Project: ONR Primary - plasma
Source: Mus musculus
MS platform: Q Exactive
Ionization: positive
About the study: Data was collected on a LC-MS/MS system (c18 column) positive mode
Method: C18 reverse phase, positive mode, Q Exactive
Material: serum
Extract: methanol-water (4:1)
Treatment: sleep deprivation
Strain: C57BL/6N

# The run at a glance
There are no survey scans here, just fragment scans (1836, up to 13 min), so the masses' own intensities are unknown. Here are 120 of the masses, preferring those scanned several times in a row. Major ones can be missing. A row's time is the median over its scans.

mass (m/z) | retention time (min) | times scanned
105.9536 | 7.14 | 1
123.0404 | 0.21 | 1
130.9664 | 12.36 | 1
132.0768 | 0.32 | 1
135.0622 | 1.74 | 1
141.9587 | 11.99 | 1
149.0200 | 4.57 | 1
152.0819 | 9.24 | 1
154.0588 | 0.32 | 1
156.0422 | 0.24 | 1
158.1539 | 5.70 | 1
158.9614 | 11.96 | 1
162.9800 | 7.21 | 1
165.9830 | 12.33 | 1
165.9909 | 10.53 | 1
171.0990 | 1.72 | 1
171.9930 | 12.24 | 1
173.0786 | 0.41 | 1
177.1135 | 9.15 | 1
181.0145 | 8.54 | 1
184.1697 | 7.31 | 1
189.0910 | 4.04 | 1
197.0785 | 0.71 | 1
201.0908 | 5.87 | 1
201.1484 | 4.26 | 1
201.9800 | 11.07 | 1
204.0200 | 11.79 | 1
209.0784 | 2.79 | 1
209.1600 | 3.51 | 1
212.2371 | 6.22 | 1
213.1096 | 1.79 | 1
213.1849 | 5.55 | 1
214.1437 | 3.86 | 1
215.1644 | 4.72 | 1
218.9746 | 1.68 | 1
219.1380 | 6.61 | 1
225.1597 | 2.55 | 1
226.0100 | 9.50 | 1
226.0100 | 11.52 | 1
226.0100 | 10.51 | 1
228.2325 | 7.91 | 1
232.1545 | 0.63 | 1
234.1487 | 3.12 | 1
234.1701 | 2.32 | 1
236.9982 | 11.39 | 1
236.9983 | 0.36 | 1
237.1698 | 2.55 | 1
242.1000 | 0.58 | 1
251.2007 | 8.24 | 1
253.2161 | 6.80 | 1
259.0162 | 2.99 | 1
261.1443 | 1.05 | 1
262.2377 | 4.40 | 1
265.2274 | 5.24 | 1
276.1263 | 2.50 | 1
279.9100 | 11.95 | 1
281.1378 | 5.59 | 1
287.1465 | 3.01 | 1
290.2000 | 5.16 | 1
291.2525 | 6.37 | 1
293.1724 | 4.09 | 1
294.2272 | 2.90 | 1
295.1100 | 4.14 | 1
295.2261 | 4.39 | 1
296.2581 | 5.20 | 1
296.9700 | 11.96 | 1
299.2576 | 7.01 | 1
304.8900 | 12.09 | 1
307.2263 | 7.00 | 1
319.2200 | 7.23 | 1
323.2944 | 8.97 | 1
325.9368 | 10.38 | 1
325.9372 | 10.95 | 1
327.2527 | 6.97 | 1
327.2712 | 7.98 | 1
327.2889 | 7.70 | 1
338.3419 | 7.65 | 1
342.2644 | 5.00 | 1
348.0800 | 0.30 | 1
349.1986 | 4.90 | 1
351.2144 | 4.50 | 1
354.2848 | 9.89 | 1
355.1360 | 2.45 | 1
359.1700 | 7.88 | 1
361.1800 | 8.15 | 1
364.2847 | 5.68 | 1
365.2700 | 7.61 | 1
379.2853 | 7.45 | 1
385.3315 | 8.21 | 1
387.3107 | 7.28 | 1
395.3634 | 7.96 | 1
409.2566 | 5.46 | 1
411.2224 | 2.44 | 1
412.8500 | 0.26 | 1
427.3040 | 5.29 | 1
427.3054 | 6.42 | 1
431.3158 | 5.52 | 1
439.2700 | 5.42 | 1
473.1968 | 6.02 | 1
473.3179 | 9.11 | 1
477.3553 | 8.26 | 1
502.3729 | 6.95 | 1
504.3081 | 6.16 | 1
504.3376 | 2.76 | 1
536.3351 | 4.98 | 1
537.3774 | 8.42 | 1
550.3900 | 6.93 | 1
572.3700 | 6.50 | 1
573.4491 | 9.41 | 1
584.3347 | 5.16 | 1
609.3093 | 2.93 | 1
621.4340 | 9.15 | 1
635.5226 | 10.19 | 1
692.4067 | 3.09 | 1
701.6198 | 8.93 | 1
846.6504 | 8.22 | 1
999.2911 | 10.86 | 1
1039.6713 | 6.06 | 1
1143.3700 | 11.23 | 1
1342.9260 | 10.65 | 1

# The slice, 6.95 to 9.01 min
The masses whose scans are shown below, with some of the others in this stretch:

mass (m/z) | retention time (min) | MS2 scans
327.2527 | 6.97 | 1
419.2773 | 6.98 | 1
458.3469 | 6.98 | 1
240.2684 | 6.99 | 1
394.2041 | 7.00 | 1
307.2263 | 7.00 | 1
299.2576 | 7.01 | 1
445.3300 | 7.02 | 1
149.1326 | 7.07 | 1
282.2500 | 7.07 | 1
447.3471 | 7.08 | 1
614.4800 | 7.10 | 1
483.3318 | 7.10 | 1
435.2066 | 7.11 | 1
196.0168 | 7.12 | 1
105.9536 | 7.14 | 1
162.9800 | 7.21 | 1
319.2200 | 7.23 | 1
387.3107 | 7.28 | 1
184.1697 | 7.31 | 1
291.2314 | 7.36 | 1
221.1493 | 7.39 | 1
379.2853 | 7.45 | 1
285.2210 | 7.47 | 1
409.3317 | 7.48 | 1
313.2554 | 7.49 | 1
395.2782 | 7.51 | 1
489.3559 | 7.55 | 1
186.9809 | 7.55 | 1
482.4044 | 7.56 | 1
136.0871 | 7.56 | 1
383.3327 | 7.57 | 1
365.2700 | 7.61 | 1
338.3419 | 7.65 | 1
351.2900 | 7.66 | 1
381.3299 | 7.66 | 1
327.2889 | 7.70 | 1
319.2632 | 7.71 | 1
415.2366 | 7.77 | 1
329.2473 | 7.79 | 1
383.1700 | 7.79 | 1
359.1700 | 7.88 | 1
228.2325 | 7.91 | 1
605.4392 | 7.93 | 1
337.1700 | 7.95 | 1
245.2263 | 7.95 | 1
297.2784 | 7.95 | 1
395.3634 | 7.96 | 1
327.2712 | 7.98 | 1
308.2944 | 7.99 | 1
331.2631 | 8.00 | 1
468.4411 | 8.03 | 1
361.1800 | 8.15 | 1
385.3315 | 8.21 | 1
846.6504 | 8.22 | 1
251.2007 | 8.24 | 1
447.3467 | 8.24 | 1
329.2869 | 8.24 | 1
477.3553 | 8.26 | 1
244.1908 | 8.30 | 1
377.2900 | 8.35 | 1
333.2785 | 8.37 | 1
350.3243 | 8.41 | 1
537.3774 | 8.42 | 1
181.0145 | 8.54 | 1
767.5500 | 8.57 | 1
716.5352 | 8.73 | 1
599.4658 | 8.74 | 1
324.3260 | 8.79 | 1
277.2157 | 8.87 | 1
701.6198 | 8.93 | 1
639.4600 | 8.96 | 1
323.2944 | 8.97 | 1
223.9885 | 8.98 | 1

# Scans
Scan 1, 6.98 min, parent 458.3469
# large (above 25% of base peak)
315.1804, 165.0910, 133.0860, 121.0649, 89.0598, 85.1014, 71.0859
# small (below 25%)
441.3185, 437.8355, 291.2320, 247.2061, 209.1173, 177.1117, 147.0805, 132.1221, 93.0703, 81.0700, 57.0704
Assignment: The ion is C25H48NO6+. (p = 1.00).
Peak formulas, by exact mass: 315.1804: C16H27O6+ (loss of C9H21N); 247.2061: C17H27O+; 209.1173: C12H17O3+; 165.0910: C10H13O2+; 147.0805: C10H11O+; 121.0649: C8H9O+; 93.0703: C7H9+; 85.1014: C6H13+; 81.0700: C6H9+; 71.0859: C5H11+; 57.0704: C4H9+

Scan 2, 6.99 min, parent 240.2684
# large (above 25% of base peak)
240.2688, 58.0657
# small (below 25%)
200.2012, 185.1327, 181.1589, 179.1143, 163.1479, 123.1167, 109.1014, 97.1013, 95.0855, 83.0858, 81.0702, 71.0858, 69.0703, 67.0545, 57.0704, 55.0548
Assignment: The ion is C16H34N+. (p = 1.00).
Peak formulas, by exact mass: 240.2688: C16H34N+ precursor; 97.1013: C7H13+ (loss of C9H21N); 95.0855: C7H11+; 83.0858: C6H11+ (loss of C10H23N); 81.0702: C6H9+; 71.0858: C5H11+ (loss of C11H23N); 69.0703: C5H9+ (loss of C11H25N); 67.0545: C5H7+; 58.0657: C3H8N+ (loss of C13H26); 57.0704: C4H9+ (loss of C12H25N); 55.0548: C4H7+ (loss of C12H27N)

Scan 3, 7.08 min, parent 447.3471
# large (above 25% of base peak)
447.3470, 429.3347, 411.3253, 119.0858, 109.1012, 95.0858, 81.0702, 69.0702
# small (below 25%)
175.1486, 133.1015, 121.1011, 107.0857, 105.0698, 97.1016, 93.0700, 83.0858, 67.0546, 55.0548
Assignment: The ion is C28H47O4+. (p = 0.97).
Peak formulas, by exact mass: 447.3470: C28H47O4+ precursor; 411.3253: C28H43O2+ (loss of 2 H2O); 175.1486: C13H19+; 133.1015: C10H13+; 121.1011: C9H13+; 119.0858: C9H11+; 109.1012: C8H13+; 107.0857: C8H11+; 105.0698: C8H9+; 97.1016: C7H13+; 95.0858: C7H11+; 93.0700: C7H9+; 83.0858: C6H11+; 81.0702: C6H9+; 69.0702: C5H9+; 67.0546: C5H7+; 55.0548: C4H7+

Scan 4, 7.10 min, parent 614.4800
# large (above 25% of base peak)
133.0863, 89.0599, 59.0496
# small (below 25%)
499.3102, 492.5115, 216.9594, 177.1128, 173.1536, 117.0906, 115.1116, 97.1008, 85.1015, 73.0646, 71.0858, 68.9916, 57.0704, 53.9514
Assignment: [M+NH4]+ of C31H64O10; a weak lead is CCCCCCCCCCCCCOCCOCCOCCOCCOCCOCCOCCOCCOCCO or something close to it. (p = 0.52).
Structure candidates for C31H64O10 [M+NH4]+, most likely first: 9% CCCCCCCCCCCCCOCCOCCOCCOCCOCCOCCOCCOCCOCCO; 7% CCCCCCCCCCOCC(C)OCC(C)OCC(C)OCCOCCOCCOCCOCCOCCO; 5% CCCCCCCOCC(C)OCC(C)OCC(C)OCC(C)OCC(C)OCC(C)OCCOCCOCCO (in silico); 79% not listed
Peak formulas, by exact mass: 177.1128: C8H17O4+; 173.1536: C10H21O2+; 133.0863: C6H13O3+; 117.0906: C6H13O2+; 115.1116: C7H15O+; 89.0599: C4H9O2+; 85.1015: C6H13+; 73.0646: C4H9O+; 71.0858: C5H11+; 59.0496: C3H7O+; 57.0704: C4H9+

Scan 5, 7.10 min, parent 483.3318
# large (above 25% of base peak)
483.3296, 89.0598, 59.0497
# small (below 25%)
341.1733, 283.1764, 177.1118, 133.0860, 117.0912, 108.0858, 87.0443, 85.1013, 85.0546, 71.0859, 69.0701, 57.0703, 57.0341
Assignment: Formula candidates: C27H47O7+ 0.89. If right, neutral C27H46O7, [M+H]+. If C27H47O7+: fragment formulas: 283.1764 C12H27O7+, 117.0912 C6H13O2+, 87.0443 C4H7O2+, 85.1013 C6H13+, 71.0859 C5H11+, 59.0497 C3H7O+, 57.0703 C4H9+, 57.0341 C3H5O+.

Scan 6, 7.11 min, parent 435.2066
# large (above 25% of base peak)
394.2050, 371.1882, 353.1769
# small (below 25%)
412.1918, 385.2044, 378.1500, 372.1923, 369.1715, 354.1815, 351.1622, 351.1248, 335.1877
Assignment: Formula candidates: C29H27N2O2+ 0.46.

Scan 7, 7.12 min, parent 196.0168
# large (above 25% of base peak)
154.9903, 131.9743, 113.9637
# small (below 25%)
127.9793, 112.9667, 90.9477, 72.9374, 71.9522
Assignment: Reads as inorganic or metal-containing ion. (p = 0.80)

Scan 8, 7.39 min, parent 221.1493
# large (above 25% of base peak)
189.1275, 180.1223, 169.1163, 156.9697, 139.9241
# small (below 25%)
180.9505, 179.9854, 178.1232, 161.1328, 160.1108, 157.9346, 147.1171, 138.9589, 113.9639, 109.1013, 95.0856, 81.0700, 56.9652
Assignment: Low-mass fragments fit 109.1013 C8H13+, 95.0856 C7H11+.

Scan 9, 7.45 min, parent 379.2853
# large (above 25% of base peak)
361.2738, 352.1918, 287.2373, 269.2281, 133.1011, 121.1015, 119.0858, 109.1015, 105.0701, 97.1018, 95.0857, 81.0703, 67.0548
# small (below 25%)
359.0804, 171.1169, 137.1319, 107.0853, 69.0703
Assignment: The ion is C23H39O4+. (p = 0.99).
Peak formulas, by exact mass: 361.2738: C23H37O3+ (loss of H2O); 287.2373: C20H31O+ (loss of C3H8O3); 171.1169: C13H15+; 137.1319: C10H17+; 133.1011: C10H13+; 121.1015: C9H13+; 119.0858: C9H11+; 109.1015: C8H13+; 107.0853: C8H11+; 105.0701: C8H9+; 97.1018: C7H13+; 95.0857: C7H11+; 81.0703: C6H9+; 69.0703: C5H9+; 67.0548: C5H7+

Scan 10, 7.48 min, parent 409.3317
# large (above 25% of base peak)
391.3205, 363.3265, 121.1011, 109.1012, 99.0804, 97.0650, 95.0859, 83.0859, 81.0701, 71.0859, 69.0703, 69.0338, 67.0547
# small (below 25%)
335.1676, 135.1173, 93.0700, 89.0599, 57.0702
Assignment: The ion is C25H45O4+. (p = 0.99).
Peak formulas, by exact mass: 391.3205: C25H43O3+ (loss of H2O); 363.3265: C24H43O2+ (loss of CH2O2); 135.1173: C10H15+; 121.1011: C9H13+; 109.1012: C8H13+; 99.0804: C6H11O+; 97.0650: C6H9O+; 95.0859: C7H11+; 93.0700: C7H9+; 83.0859: C6H11+; 81.0701: C6H9+; 71.0859: C5H11+; 69.0703: C5H9+; 69.0338: C4H5O+; 67.0547: C5H7+; 57.0702: C4H9+

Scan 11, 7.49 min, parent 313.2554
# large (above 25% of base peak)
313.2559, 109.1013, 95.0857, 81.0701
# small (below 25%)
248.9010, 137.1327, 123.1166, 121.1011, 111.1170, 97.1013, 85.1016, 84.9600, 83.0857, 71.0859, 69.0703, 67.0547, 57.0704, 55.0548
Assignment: Low-mass fragments fit 137.1327 C10H17+, 123.1166 C9H15+, 111.1170 C8H15+, 109.1013 C8H13+, 97.1013 C7H13+, 95.0857 C7H11+, 85.1016 C6H13+, 83.0857 C6H11+, 81.0701 C6H9+, 71.0859 C5H11+, 69.0703 C5H9+, 67.0547 C5H7+, 57.0704 C4H9+, 55.0548 C4H7+.

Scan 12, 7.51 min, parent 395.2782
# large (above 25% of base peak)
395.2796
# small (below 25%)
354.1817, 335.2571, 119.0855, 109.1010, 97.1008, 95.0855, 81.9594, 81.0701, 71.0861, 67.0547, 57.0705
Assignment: Best ion formula, uncertain: C23H39O5+. (p = 0.69).
Structure candidates for C23H38O5 [M+H]+, most likely first: 17% 16-(4-methyl-2,5-dioxofuran-3-yl)hexadecan-2-yl acetate, CC(=O)OC(C)CCCCCCCCCCCCCCC1=C(C)C(=O)OC1=O; 83% not listed
Peak formulas, by exact mass: 395.2796: C23H39O5+ precursor; 335.2571: C21H35O3+ (loss of C2H4O2); 119.0855: C9H11+; 109.1010: C8H13+; 97.1008: C7H13+; 95.0855: C7H11+; 81.0701: C6H9+; 71.0861: C5H11+; 67.0547: C5H7+; 57.0705: C4H9+

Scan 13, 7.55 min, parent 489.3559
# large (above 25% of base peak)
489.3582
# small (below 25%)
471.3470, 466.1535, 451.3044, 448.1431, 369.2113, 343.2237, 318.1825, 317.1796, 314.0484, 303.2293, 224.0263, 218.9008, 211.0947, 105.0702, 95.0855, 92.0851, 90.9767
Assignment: Mass differences fit H2O to 471.3470. Low-mass fragments fit 105.0702 C8H9+, 95.0855 C7H11+.

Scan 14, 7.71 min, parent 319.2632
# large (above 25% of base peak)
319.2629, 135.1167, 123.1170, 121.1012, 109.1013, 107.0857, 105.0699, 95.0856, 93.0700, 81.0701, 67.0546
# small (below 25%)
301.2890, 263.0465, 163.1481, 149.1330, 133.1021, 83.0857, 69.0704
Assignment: The ion is C21H35O2+. (p = 1.00).
Peak formulas, by exact mass: 319.2629: C21H35O2+ precursor; 163.1481: C12H19+ (loss of C9H16O2); 149.1330: C11H17+ (loss of C10H18O2); 135.1167: C10H15+ (loss of C11H20O2); 133.1021: C10H13+ (loss of C11H22O2); 123.1170: C9H15+ (loss of C12H20O2); 121.1012: C9H13+ (loss of C12H22O2); 109.1013: C8H13+; 107.0857: C8H11+; 105.0699: C8H9+; 95.0856: C7H11+; 93.0700: C7H9+; 83.0857: C6H11+; 81.0701: C6H9+; 69.0704: C5H9+; 67.0546: C5H7+

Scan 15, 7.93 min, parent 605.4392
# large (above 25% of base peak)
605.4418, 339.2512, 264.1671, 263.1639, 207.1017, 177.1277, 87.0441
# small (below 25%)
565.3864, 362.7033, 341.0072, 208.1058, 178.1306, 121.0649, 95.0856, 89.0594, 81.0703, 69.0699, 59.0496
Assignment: Low-mass fragments fit 121.0649 C8H9O+, 95.0856 C7H11+, 89.0594 C4H9O2+, 87.0441 C4H7O2+, 81.0703 C6H9+, 69.0699 C5H9+, 59.0496 C3H7O+.

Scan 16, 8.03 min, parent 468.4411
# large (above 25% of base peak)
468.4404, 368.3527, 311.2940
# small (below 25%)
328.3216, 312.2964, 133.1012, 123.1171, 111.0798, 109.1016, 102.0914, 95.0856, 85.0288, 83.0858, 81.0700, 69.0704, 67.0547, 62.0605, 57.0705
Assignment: Ion C29H58NO3+, likely [M+H]+ of C29H57NO3; structure open. (p = 0.93).
Structure candidates for C29H57NO3 [M+H]+, most likely first: 49% CCCCCCCCCCCCCCCCCC(=O)OCCN1C(C)(C)CC(O)CC1(C)C; 51% not listed
Peak formulas, by exact mass: 468.4404: C29H58NO3+ precursor; 368.3527: C23H46NO2+ (loss of C6H12O); 328.3216: C20H42NO2+ (loss of C9H16O); 311.2940: C20H39O2+ (loss of C9H19NO); 133.1012: C10H13+; 123.1171: C9H15+; 111.0798: C7H11O+; 109.1016: C8H13+; 102.0914: C5H12NO+; 95.0856: C7H11+; 85.0288: C4H5O2+; 83.0858: C6H11+; 81.0700: C6H9+; 69.0704: C5H9+; 67.0547: C5H7+; 62.0605: C2H8NO+; 57.0705: C4H9+

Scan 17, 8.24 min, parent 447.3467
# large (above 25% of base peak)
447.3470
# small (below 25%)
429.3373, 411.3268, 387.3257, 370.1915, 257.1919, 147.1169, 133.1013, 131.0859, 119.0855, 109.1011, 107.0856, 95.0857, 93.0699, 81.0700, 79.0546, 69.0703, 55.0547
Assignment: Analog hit: cholestan-6-oxo-3,5-diol (LMST01010126) | CC(C)CCCC(C)C1CCC2C3CC(=O)C4(O)CC(O)CCC4(C)C3CCC12C | [M+H-H2O]+ | delta +46.0055 | +CH2O2. That gives C28H47O4+. The link is tentative.
Peak formulas, by exact mass: 447.3470: C28H47O4+ precursor; 429.3373: C28H45O3+ (loss of H2O); 411.3268: C28H43O2+ (loss of 2 H2O); 147.1169: C11H15+; 133.1013: C10H13+; 131.0859: C10H11+; 119.0855: C9H11+; 109.1011: C8H13+; 107.0856: C8H11+; 95.0857: C7H11+; 93.0699: C7H9+; 81.0700: C6H9+; 69.0703: C5H9+; 55.0547: C4H7+

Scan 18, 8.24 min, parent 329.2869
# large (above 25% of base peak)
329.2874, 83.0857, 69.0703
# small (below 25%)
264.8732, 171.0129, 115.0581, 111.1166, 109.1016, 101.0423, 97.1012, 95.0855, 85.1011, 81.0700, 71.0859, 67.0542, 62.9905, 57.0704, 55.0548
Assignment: Low-mass fragments fit 111.1166 C8H15+, 109.1016 C8H13+, 97.1012 C7H13+, 95.0855 C7H11+, 85.1011 C6H13+, 83.0857 C6H11+, 81.0700 C6H9+, 71.0859 C5H11+, 69.0703 C5H9+, 67.0542 C5H7+, 57.0704 C4H9+, 55.0548 C4H7+. Formula candidates: C20H41OS+ 0.20.

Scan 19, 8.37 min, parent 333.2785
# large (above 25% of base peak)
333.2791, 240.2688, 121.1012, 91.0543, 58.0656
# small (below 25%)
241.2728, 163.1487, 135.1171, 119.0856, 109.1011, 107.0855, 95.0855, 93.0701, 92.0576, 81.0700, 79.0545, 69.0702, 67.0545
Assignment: A weak lead: FA 22:4, C22H36O2, [M+H]+. (p = 0.52).
Peak formulas, by exact mass: 333.2791: C22H37O2+ precursor; 163.1487: C12H19+ (loss of C10H18O2); 135.1171: C10H15+ (loss of C12H22O2); 121.1012: C9H13+; 119.0856: C9H11+; 109.1011: C8H13+; 107.0855: C8H11+; 95.0855: C7H11+; 93.0701: C7H9+; 91.0543: C7H7+; 81.0700: C6H9+; 79.0545: C6H7+; 69.0702: C5H9+; 67.0545: C5H7+

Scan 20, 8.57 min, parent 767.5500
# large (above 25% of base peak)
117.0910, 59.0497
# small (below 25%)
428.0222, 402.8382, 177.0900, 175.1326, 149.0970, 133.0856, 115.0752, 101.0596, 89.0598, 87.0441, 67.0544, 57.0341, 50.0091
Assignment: Low-mass fragments fit 117.0910 C6H13O2+, 115.0752 C6H11O2+, 101.0596 C5H9O2+, 89.0598 C4H9O2+, 87.0441 C4H7O2+, 67.0544 C5H7+, 59.0497 C3H7O+, 57.0341 C3H5O+.

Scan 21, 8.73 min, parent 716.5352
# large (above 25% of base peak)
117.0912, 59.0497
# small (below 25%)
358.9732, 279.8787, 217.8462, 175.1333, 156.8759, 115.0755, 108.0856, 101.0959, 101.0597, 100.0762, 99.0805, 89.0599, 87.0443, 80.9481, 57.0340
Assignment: Low-mass fragments fit 117.0912 C6H13O2+, 115.0755 C6H11O2+, 87.0443 C4H7O2+, 59.0497 C3H7O+, 57.0340 C3H5O+. Formula candidates: C36H80NO8P2+ 0.08.

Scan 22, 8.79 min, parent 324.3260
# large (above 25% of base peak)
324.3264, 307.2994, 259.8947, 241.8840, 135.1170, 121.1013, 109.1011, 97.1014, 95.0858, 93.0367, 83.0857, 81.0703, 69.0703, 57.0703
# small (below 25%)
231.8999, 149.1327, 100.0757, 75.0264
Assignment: The ion is C21H42NO+. (p = 0.99).
Peak formulas, by exact mass: 324.3264: C21H42NO+ precursor; 307.2994: C21H39O+ (loss of NH3); 149.1327: C11H17+; 135.1170: C10H15+; 121.1013: C9H13+; 109.1011: C8H13+; 100.0757: C5H10NO+; 97.1014: C7H13+; 95.0858: C7H11+; 83.0857: C6H11+; 81.0703: C6H9+; 69.0703: C5H9+; 57.0703: C4H9+

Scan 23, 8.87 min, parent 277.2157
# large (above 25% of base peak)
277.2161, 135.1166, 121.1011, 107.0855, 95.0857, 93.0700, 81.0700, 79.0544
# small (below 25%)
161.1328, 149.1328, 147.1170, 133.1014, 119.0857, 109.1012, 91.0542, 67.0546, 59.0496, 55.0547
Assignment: [M+H-H2O]+ of FA 18:3;O, C18H30O3; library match, given at the level the spectrum supports.
Peak formulas, by exact mass: 277.2161: C18H29O2+ precursor; 161.1328: C12H17+ (loss of C6H12O2); 149.1328: C11H17+ (loss of C7H12O2); 147.1170: C11H15+ (loss of C7H14O2); 135.1166: C10H15+ (loss of C8H14O2); 133.1014: C10H13+ (loss of C8H16O2); 121.1011: C9H13+ (loss of C9H16O2); 119.0857: C9H11+ (loss of C9H18O2); 109.1012: C8H13+ (loss of C10H16O2); 107.0855: C8H11+ (loss of C10H18O2); 95.0857: C7H11+ (loss of C11H18O2); 93.0700: C7H9+ (loss of C11H20O2); 91.0542: C7H7+ (loss of C11H22O2); 81.0700: C6H9+ (loss of C12H20O2); 79.0544: C6H7+ (loss of C12H22O2); 67.0546: C5H7+; 55.0547: C4H7+

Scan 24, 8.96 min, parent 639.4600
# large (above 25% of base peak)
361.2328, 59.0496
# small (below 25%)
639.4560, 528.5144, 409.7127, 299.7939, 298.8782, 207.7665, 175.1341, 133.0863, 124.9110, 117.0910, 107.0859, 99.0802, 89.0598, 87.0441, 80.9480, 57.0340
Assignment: Low-mass fragments fit 133.0863 C6H13O3+, 117.0910 C6H13O2+, 107.0859 C8H11+, 89.0598 C4H9O2+, 87.0441 C4H7O2+, 59.0496 C3H7O+, 57.0340 C3H5O+.

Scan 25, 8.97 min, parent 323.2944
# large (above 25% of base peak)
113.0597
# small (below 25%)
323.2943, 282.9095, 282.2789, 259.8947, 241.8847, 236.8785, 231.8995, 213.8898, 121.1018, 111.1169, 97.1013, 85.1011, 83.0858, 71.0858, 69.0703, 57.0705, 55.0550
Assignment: Best ion formula, uncertain: C21H39O2+. (p = 0.61).
Peak formulas, by exact mass: 323.2943: C21H39O2+ precursor; 113.0597: C6H9O2+; 97.1013: C7H13+; 83.0858: C6H11+; 69.0703: C5H9+; 57.0705: C4H9+

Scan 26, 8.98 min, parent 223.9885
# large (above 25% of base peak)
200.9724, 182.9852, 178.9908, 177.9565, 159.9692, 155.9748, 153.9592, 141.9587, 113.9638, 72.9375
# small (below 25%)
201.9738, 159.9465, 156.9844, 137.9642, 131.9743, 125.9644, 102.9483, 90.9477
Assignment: Reads as inorganic or metal-containing ion. (p = 0.80)

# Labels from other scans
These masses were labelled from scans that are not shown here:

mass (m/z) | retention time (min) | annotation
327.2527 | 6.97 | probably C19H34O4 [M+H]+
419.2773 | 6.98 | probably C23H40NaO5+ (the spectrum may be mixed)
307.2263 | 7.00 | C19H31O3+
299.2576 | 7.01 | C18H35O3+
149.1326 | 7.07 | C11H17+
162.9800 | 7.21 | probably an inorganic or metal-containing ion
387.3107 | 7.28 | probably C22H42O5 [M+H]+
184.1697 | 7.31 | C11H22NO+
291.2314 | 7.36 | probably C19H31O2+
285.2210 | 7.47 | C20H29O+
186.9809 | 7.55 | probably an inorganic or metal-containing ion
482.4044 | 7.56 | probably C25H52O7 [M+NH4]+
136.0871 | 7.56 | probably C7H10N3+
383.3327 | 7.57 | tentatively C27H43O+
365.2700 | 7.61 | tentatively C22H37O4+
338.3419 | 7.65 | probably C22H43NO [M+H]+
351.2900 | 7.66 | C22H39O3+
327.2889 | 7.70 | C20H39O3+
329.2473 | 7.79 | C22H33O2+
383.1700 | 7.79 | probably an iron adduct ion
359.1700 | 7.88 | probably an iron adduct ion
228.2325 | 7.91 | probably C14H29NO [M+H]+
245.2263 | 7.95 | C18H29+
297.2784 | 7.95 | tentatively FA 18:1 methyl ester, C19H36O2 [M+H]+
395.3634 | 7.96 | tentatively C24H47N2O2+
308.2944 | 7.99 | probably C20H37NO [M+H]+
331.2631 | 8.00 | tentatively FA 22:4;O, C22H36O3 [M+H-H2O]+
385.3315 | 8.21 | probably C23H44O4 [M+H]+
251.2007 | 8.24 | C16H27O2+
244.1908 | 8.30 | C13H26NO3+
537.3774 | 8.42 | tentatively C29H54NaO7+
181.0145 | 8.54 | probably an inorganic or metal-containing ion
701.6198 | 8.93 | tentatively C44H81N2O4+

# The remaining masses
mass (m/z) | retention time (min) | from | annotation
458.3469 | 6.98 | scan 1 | C25H48NO6+, in a PEG-type series, so probably a contaminant
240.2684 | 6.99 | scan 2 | C16H34N+
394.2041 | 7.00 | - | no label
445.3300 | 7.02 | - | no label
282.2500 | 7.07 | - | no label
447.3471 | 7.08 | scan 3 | C28H47O4+
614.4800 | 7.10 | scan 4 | tentatively CCCCCCCCCCCCCOCCOCCOCCOCCOCCOCCOCCOCCOCCO or an isomer, C31H64O10 [M+NH4]+, usually a lab contaminant
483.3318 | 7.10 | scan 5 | no label
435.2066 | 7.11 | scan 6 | no label
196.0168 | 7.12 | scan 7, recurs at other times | probably an inorganic or metal-containing ion (perhaps background, or a peak's tail)
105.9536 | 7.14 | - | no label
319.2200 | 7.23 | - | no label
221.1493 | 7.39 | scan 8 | no label
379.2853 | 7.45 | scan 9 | C23H39O4+
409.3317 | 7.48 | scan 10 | C25H45O4+
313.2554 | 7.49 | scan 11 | no label
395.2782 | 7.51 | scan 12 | tentatively C23H39O5+
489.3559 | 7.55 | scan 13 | no label
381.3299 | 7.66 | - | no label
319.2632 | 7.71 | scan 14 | C21H35O2+
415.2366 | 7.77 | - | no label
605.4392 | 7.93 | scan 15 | no label
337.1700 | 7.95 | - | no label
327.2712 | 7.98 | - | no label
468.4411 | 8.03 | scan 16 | probably C29H57NO3 [M+H]+
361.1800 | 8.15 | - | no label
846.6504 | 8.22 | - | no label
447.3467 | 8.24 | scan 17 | C28H47O4+
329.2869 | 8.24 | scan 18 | no label
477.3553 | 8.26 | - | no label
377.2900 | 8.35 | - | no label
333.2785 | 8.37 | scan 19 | tentatively FA 22:4, C22H36O2 [M+H]+
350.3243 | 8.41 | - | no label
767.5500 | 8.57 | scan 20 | no label
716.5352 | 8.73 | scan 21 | no label
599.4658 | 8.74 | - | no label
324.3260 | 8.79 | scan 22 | C21H42NO+
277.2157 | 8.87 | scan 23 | putatively FA 18:3;O, C18H30O3 [M+H-H2O]+
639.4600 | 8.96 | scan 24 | no label
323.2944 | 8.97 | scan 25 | tentatively C21H39O2+
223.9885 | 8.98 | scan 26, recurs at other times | probably an inorganic or metal-containing ion (perhaps background, or a peak's tail)